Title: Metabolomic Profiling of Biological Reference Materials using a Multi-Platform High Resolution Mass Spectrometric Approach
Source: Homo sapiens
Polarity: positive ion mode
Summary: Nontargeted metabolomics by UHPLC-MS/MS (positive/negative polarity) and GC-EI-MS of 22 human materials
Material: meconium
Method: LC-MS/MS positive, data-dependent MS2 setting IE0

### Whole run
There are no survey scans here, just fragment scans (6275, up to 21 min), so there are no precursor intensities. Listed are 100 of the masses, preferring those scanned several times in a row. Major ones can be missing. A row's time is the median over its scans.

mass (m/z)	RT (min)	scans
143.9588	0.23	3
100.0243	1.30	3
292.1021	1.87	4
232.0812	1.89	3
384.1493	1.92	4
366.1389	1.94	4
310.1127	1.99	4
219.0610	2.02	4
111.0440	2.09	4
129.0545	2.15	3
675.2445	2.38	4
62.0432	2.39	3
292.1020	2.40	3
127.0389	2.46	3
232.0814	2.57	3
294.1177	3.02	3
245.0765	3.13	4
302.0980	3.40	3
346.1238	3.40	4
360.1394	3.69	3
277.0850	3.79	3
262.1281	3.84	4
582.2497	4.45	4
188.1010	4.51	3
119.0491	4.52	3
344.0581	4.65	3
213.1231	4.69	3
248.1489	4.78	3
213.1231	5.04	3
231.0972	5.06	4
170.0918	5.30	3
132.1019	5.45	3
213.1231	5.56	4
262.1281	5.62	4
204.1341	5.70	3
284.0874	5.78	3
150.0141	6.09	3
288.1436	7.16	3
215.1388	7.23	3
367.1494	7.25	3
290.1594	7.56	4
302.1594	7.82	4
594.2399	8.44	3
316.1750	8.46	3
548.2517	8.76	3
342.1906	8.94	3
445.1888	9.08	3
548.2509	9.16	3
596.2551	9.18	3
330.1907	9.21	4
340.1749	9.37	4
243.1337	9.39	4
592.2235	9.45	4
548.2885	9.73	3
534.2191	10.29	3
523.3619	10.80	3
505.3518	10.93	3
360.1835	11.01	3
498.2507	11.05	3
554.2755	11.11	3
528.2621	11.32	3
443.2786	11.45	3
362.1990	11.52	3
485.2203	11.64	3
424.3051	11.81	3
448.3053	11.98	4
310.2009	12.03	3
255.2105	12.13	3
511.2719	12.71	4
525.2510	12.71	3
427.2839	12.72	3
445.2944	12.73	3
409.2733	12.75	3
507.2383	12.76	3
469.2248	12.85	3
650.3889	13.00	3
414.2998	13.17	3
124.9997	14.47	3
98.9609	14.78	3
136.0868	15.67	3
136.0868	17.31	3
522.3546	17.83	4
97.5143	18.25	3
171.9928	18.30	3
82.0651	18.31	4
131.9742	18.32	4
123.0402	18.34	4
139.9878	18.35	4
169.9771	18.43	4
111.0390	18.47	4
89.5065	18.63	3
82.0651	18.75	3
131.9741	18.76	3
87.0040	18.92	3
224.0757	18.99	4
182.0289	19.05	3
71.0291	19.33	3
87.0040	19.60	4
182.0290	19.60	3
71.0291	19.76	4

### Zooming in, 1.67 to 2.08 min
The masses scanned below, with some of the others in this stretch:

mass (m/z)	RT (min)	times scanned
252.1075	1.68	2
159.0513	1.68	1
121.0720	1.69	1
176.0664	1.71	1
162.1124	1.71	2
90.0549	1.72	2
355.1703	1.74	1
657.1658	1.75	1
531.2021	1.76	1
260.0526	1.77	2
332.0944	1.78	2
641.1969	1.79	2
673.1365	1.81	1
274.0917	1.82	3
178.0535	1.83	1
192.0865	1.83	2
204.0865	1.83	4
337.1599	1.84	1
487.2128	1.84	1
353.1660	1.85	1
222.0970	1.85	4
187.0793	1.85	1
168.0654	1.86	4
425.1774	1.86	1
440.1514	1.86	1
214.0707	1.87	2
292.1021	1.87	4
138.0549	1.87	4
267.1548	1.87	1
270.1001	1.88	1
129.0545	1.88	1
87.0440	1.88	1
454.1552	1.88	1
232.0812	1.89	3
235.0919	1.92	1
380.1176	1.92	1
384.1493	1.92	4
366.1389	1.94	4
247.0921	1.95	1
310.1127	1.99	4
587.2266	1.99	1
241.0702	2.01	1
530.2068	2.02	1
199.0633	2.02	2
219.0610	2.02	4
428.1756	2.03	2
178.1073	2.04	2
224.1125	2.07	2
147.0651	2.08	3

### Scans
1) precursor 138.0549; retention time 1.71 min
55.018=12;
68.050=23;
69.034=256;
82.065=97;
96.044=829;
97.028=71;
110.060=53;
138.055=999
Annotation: Ion formula C7H8NO2+; adduct and structure open.
Peak assignments: 138.055 = precursor | 110.060 = C6H8NO+ loss of CO | 97.028 = C5H5O2+ loss of C2H3N | 96.044 = C5H6NO+ loss of C2H2O | 82.065 = C5H8N+ loss of C2O2 | 69.034 = C4H5O+ loss of C3H3NO

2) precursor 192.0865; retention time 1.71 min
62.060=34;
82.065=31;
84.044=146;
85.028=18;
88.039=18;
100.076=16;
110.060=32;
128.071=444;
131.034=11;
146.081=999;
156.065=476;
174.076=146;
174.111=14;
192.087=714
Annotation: Tentatively 2-(2-hydroxyethylamino)pentanedioic acid, O=C(O)CCC(NCCO)C(=O)O (C7H13NO5, [M+H]+). Likely class: Carboxylic acids and derivatives.
Chance of each structure for C7H13NO5 [M+H]+: 2-(2-hydroxyethylamino)pentanedioic acid, O=C(O)CCC(NCCO)C(=O)O: 0.68 | CC(C(O)O)N1CC(O)C1C(=O)O (in silico): 0.03 | none of these: 0.29
Peak assignments: 192.087 = precursor | 174.076 = C7H12NO4+ loss of H2O | 156.065 = C7H10NO3+ loss of 2 H2O | 146.081 = C6H12NO3+ loss of CH2O2 | 128.071 = C6H10NO2+ loss of CH2O2 + H2O | 84.044 = C4H6NO+

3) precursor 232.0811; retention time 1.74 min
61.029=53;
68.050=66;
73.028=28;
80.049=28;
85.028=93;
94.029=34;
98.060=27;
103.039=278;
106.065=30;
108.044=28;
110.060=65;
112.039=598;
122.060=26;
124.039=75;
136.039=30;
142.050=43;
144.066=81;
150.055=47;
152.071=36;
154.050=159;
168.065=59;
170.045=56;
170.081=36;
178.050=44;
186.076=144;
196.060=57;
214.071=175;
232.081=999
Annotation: Ion formula C9H14NO6+; adduct and structure open.
Peak assignments: 232.081 = precursor | 214.071 = C9H12NO5+ loss of H2O | 196.060 = C9H10NO4+ loss of 2 H2O | 186.076 = C8H12NO4+ loss of CH2O2 | 178.050 = C9H8NO3+ loss of 3 H2O | 170.081 = C8H12NO3+ loss of CH2O3 | 170.045 = C7H8NO4+ loss of C2H6O2 | 168.065 = C8H10NO3+ loss of CH2O2 + H2O | 154.050 = C7H8NO3+ loss of C2H6O3 | 152.071 = C8H10NO2+ loss of CH4O4 | 150.055 = C8H8NO2+ | 144.066 = C6H10NO3+ loss of C3H4O3 | 142.050 = C6H8NO3+ loss of C3H6O3 | 136.039 = C7H6NO2+ | 124.039 = C6H6NO2+ | 122.060 = C7H8NO+ | 112.039 = C5H6NO2+ | 110.060 = C6H8NO+ | 108.044 = C6H6NO+ | 106.065 = C7H8N+ | 103.039 = C4H7O3+ | 98.060 = C5H8NO+ | 94.029 = C5H4NO+ | 85.028 = C4H5O2+ | 80.049 = C5H6N+ | 73.028 = C3H5O2+ | 68.050 = C4H6N+ | 61.029 = C2H5O2+

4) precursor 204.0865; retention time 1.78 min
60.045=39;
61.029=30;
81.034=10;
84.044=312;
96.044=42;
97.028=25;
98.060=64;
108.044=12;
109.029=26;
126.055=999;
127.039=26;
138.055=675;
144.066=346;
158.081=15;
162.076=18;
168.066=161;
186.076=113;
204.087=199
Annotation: Ion formula C8H14NO5+; adduct and structure open. Likely class: Organooxygen compounds.
Peak assignments: 204.087 = precursor | 186.076 = C8H12NO4+ loss of H2O | 168.066 = C8H10NO3+ loss of 2 H2O | 144.066 = C6H10NO3+ loss of C2H4O2 | 138.055 = C7H8NO2+ | 126.055 = C6H8NO2+ loss of C2H6O3 | 98.060 = C5H8NO+ | 96.044 = C5H6NO+ | 84.044 = C4H6NO+

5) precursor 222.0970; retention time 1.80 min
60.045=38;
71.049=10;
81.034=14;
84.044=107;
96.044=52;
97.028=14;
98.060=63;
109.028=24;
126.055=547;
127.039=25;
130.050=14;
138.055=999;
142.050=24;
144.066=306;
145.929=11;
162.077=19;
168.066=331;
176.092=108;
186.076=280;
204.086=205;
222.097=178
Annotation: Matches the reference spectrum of N-acetylglucosamine. Formula C8H15NO6, ion [M+H]+, structure CC(=O)NC1C(O)OC(CO)C(O)C1O. The isomer N-Acetyl-D-Mannosamine (CC(O)=NC(C=O)C(O)C(O)C(O)CO) fits about as well. Class: Organooxygen compounds.
Peak assignments: 222.097 = precursor | 204.086 = C8H14NO5+ loss of H2O | 186.076 = C8H12NO4+ loss of 2 H2O | 168.066 = C8H10NO3+ loss of 3 H2O | 144.066 = C6H10NO3+ loss of C2H6O3 | 138.055 = C7H8NO2+ | 127.039 = C6H7O3+ | 126.055 = C6H8NO2+ | 109.028 = C6H5O2+ | 98.060 = C5H8NO+ | 97.028 = C5H5O2+ | 96.044 = C5H6NO+ | 84.044 = C4H6NO+ | 81.034 = C5H5O+ | 60.045 = C2H6NO+

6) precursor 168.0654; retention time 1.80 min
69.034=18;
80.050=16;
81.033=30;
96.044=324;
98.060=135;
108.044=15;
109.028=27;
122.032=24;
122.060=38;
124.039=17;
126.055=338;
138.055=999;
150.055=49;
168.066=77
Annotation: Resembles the [M+H-2H2O]+ spectrum of N-acetylglucosamine (CC(=O)NC1C(O)OC(CO)C(O)C1O, m/z 186.0761); the precursor differs by -H2O. Ion formula C8H10NO3+. The formula is firmer than the structure.
Peak assignments: 168.066 = precursor | 150.055 = C8H8NO2+ loss of H2O | 138.055 = C7H8NO2+ loss of CH2O | 126.055 = C6H8NO2+ loss of C2H2O | 109.028 = C6H5O2+ loss of C2H5NO | 108.044 = C6H6NO+ loss of C2H4O2 | 98.060 = C5H8NO+ loss of C3H2O2 | 96.044 = C5H6NO+ loss of C3H4O2 | 81.033 = C5H5O+ loss of C3H5NO2 | 80.050 = C5H6N+ loss of C3H4O3 | 69.034 = C4H5O+ loss of C4H5NO2

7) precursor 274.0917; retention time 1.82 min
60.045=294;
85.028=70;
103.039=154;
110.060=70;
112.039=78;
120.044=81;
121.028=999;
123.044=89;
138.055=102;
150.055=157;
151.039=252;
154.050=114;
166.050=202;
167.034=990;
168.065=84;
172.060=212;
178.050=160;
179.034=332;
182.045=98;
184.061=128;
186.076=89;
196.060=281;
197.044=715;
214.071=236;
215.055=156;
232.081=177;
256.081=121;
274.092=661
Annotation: Ion formula C11H16NO7+; adduct and structure open. Likely class: Organooxygen compounds.
Peak assignments: 274.092 = precursor | 256.081 = C11H14NO6+ loss of H2O | 232.081 = C9H14NO6+ loss of C2H2O | 215.055 = C9H11O6+ loss of C2H5NO | 214.071 = C9H12NO5+ loss of C2H4O2 | 197.044 = C9H9O5+ loss of C2H7NO2 | 196.060 = C9H10NO4+ loss of C2H6O3 | 186.076 = C8H12NO4+ loss of C3H4O3 | 184.061 = C8H10NO4+ loss of C3H6O3 | 182.045 = C8H8NO4+ loss of C3H8O3 | 179.034 = C9H7O4+ | 178.050 = C9H8NO3+ | 172.060 = C7H10NO4+ | 168.065 = C8H10NO3+ | 167.034 = C8H7O4+ | 166.050 = C8H8NO3+ | 154.050 = C7H8NO3+ | 151.039 = C8H7O3+ | 150.055 = C8H8NO2+ | 138.055 = C7H8NO2+ | 123.044 = C7H7O2+ | 121.028 = C7H5O2+ | 120.044 = C7H6NO+ | 112.039 = C5H6NO2+ | 110.060 = C6H8NO+ | 103.039 = C4H7O3+ | 85.028 = C4H5O2+ | 60.045 = C2H6NO+

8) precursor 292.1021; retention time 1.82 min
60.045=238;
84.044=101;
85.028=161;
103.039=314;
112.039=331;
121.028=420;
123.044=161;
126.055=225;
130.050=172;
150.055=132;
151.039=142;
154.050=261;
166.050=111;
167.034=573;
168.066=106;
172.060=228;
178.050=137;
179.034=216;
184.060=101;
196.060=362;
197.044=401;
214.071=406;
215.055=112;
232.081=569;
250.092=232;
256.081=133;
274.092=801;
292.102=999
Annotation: Ion formula C11H18NO8+; adduct and structure open.
Peak assignments: 292.102 = precursor | 274.092 = C11H16NO7+ loss of H2O | 256.081 = C11H14NO6+ loss of 2 H2O | 250.092 = C9H16NO7+ loss of C2H2O | 232.081 = C9H14NO6+ loss of C2H4O2 | 215.055 = C9H11O6+ loss of C2H7NO2 | 214.071 = C9H12NO5+ loss of C2H6O3 | 197.044 = C9H9O5+ | 196.060 = C9H10NO4+ | 184.060 = C8H10NO4+ | 179.034 = C9H7O4+ | 178.050 = C9H8NO3+ | 172.060 = C7H10NO4+ | 168.066 = C8H10NO3+ | 167.034 = C8H7O4+ | 166.050 = C8H8NO3+ | 154.050 = C7H8NO3+ | 151.039 = C8H7O3+ | 150.055 = C8H8NO2+ | 130.050 = C5H8NO3+ | 126.055 = C6H8NO2+ | 123.044 = C7H7O2+ | 121.028 = C7H5O2+ | 112.039 = C5H6NO2+ | 103.039 = C4H7O3+ | 85.028 = C4H5O2+ | 84.044 = C4H6NO+ | 60.045 = C2H6NO+

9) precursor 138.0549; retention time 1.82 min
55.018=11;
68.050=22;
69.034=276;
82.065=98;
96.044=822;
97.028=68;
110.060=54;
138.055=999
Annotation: Ion formula C7H8NO2+; adduct and structure open.
Peak assignments: 138.055 = precursor | 110.060 = C6H8NO+ loss of CO | 97.028 = C5H5O2+ loss of C2H3N | 96.044 = C5H6NO+ loss of C2H2O | 82.065 = C5H8N+ loss of C2O2 | 69.034 = C4H5O+ loss of C3H3NO

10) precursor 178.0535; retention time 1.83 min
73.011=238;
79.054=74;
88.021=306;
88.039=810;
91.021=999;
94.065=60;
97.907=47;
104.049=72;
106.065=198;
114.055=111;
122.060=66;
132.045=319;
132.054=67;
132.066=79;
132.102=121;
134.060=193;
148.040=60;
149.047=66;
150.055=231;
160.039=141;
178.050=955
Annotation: Fragments with one fitting formula: 132.066 C5H10NO3+, 114.055 C5H8NO2+, 88.039 C3H6NO2+. Formula: undetermined. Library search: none.

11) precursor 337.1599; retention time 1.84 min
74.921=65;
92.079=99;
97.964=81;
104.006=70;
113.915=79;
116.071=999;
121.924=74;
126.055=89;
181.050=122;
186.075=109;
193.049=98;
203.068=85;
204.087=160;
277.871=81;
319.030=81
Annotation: Tentative composition C13H25N2O8+. Another ion of the same compound would help confirm this.
Peak assignments: 204.087 = C8H14NO5+ | 193.049 = C10H9O4+ | 186.075 = C8H12NO4+ | 181.050 = C9H9O4+ | 126.055 = C6H8NO2+ | 116.071 = C5H10NO2+

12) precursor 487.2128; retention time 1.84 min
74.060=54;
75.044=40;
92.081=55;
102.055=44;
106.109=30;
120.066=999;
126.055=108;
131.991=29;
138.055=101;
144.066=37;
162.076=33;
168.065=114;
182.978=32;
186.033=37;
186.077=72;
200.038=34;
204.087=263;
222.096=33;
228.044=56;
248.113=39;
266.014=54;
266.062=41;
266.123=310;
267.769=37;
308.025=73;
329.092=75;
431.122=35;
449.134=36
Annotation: Fragments with one fitting formula: 168.065 C8H10NO3+, 138.055 C7H8NO2+, 126.055 C6H8NO2+, 120.066 C4H10NO3+, 74.060 C3H8NO+. Candidate ion formulas, none certain: C18H35N2O13+ 0.44. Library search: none.

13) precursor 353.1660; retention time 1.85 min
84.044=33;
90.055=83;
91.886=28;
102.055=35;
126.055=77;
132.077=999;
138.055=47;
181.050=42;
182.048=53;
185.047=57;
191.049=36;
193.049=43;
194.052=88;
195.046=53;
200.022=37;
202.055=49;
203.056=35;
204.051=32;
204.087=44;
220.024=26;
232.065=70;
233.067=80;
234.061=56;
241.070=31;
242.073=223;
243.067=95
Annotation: Fragments with one fitting formula: 126.055 C6H8NO2+, 90.055 C3H8NO2+. Formula: undetermined. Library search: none.

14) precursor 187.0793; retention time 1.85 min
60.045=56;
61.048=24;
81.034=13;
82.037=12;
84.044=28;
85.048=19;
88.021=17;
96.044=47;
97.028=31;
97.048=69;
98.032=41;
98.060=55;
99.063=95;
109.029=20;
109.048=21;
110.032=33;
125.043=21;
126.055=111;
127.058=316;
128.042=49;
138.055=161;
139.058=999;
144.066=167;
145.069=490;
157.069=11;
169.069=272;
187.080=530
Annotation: Ion formula C8H12NO4+; adduct and structure open. The selected precursor is its M+1 isotope peak.

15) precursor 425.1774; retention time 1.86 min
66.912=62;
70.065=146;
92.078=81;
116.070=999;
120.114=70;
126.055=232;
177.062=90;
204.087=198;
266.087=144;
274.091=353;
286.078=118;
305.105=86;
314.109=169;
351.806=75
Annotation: Tentative composition C16H29N2O11+. This scan alone may not settle the call.
Peak assignments: 314.109 = C10H20NO10+ | 286.078 = C8H16NO10+ | 266.087 = C9H16NO8+ | 204.087 = C8H14NO5+ | 126.055 = C6H8NO2+ | 116.070 = C5H10NO2+ | 70.065 = C4H8N+

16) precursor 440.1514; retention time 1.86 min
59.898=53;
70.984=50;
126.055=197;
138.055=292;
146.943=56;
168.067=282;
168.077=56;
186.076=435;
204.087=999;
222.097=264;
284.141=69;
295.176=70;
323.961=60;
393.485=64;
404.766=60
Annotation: Fragments with one fitting formula: 138.055 C7H8NO2+, 126.055 C6H8NO2+. Formula: undetermined. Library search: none.

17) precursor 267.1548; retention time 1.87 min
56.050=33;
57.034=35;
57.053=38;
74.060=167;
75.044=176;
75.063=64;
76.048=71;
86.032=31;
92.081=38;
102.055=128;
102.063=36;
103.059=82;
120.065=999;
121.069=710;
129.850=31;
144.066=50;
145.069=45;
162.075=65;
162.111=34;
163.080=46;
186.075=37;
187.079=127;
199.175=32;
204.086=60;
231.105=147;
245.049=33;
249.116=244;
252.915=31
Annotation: Tentative composition C10H23N2O6+. Likely class: Carboxylic acids and derivatives.
Peak assignments: 204.086 = C8H14NO5+ | 162.075 = C6H12NO4+ | 144.066 = C6H10NO3+ | 120.065 = C4H10NO3+ | 102.055 = C4H8NO2+ | 75.044 = C3H7O2+ | 74.060 = C3H8NO+

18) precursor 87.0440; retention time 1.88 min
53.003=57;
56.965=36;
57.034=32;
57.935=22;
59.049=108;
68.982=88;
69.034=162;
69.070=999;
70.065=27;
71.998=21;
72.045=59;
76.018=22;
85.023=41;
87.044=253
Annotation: Ion formula C4H7O2+; adduct and structure open. This scan alone may not settle the call.

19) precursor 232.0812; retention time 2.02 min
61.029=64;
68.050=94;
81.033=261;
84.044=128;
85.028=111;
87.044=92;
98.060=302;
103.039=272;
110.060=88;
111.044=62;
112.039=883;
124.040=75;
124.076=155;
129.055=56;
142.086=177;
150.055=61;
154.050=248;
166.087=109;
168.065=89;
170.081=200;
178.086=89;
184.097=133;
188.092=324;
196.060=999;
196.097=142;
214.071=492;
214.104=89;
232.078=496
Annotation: Ion formula C9H14NO6+; adduct and structure open.
Peak assignments: 214.071 = C9H12NO5+ loss of H2O | 196.060 = C9H10NO4+ loss of 2 H2O | 188.092 = C8H14NO4+ loss of CO2 | 170.081 = C8H12NO3+ loss of CH2O3 | 168.065 = C8H10NO3+ loss of CH2O2 + H2O | 154.050 = C7H8NO3+ loss of C2H6O3 | 150.055 = C8H8NO2+ | 142.086 = C7H12NO2+ loss of C2H2O4 | 129.055 = C6H9O3+ | 124.076 = C7H10NO+ | 124.040 = C6H6NO2+ | 112.039 = C5H6NO2+ | 111.044 = C6H7O2+ | 110.060 = C6H8NO+ | 103.039 = C4H7O3+ | 98.060 = C5H8NO+ | 87.044 = C4H7O2+ | 85.028 = C4H5O2+ | 84.044 = C4H6NO+ | 81.033 = C5H5O+ | 68.050 = C4H6N+ | 61.029 = C2H5O2+

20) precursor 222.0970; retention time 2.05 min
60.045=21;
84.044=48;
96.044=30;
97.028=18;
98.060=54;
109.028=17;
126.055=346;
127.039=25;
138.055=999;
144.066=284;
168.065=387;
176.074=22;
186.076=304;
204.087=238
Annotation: Putatively N-acetylglucosamine (C8H15NO6, [M+H]+): CC(=O)NC1C(O)OC(CO)C(O)C1O Alternative with the same formula: N-Acetyl-D-Mannosamine (CC(O)=NC(C=O)C(O)C(O)C(O)CO). Belongs to Organic oxygen compounds / Organooxygen compounds.
Peak assignments: 204.087 = C8H14NO5+ loss of H2O | 186.076 = C8H12NO4+ loss of 2 H2O | 168.065 = C8H10NO3+ loss of 3 H2O | 144.066 = C6H10NO3+ loss of C2H6O3 | 138.055 = C7H8NO2+ | 127.039 = C6H7O3+ | 126.055 = C6H8NO2+ | 109.028 = C6H5O2+ | 98.060 = C5H8NO+ | 97.028 = C5H5O2+ | 96.044 = C5H6NO+ | 84.044 = C4H6NO+ | 60.045 = C2H6NO+

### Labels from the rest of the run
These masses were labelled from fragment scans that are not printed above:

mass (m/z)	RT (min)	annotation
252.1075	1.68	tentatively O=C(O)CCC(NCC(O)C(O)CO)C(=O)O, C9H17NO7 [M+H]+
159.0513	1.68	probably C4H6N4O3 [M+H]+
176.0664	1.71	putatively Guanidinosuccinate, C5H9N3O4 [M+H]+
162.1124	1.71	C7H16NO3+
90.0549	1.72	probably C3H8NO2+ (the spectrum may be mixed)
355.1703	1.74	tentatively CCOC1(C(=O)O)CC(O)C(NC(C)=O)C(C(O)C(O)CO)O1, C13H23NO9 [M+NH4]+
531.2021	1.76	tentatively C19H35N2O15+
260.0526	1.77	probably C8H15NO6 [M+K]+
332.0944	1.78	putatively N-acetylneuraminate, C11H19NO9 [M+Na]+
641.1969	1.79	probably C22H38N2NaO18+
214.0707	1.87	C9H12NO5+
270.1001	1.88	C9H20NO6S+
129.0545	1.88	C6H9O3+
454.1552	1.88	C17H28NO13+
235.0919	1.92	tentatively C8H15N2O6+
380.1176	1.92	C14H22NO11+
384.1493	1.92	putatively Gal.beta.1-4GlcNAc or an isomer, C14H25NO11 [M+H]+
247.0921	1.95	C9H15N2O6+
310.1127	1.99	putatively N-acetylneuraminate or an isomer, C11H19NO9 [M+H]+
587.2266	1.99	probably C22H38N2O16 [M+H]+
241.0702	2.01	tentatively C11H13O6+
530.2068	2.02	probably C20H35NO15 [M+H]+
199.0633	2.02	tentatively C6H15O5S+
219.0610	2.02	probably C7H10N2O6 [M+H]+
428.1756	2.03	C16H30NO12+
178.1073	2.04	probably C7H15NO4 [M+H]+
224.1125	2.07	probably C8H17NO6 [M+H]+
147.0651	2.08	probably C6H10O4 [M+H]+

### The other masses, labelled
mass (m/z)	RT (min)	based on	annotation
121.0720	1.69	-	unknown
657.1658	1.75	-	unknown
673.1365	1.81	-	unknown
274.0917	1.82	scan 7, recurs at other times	C11H16NO7+ (perhaps background, or a peak's tail)
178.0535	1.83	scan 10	unknown
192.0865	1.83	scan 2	tentatively 2-(2-hydroxyethylamino)pentanedioic acid, C7H13NO5 [M+H]+
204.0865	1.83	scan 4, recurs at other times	C8H14NO5+ (perhaps background, or a peak's tail)
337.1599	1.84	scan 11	tentatively C13H25N2O8+
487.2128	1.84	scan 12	unknown
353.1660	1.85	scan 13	unknown
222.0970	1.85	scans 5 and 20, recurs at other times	putatively N-acetylglucosamine or an isomer, C8H15NO6 [M+H]+ (perhaps background, or a peak's tail)
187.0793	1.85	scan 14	perhaps an isotope peak of C8H12NO4+
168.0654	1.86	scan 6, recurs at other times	C8H10NO3+ (perhaps background, or a peak's tail)
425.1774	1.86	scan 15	tentatively C16H29N2O11+
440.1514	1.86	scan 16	unknown
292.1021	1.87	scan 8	C11H18NO8+
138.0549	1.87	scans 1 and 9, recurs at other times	C7H8NO2+ (perhaps background, or a peak's tail)
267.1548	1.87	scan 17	tentatively C10H23N2O6+
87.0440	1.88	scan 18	probably C4H7O2+
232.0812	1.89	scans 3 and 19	C9H14NO6+
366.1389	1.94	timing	probably [M+H-H2O]+ of the molecule that gives 384.1493 (putatively Gal.beta.1-4GlcNAc or an isomer)

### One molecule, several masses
- At 1.92 min, 2 masses probably come from one molecule, putatively Gal.beta.1-4GlcNAc or an isomer (C14H25NO11): 384.1493 [M+H]+ and 366.1389 [M+H-H2O]+.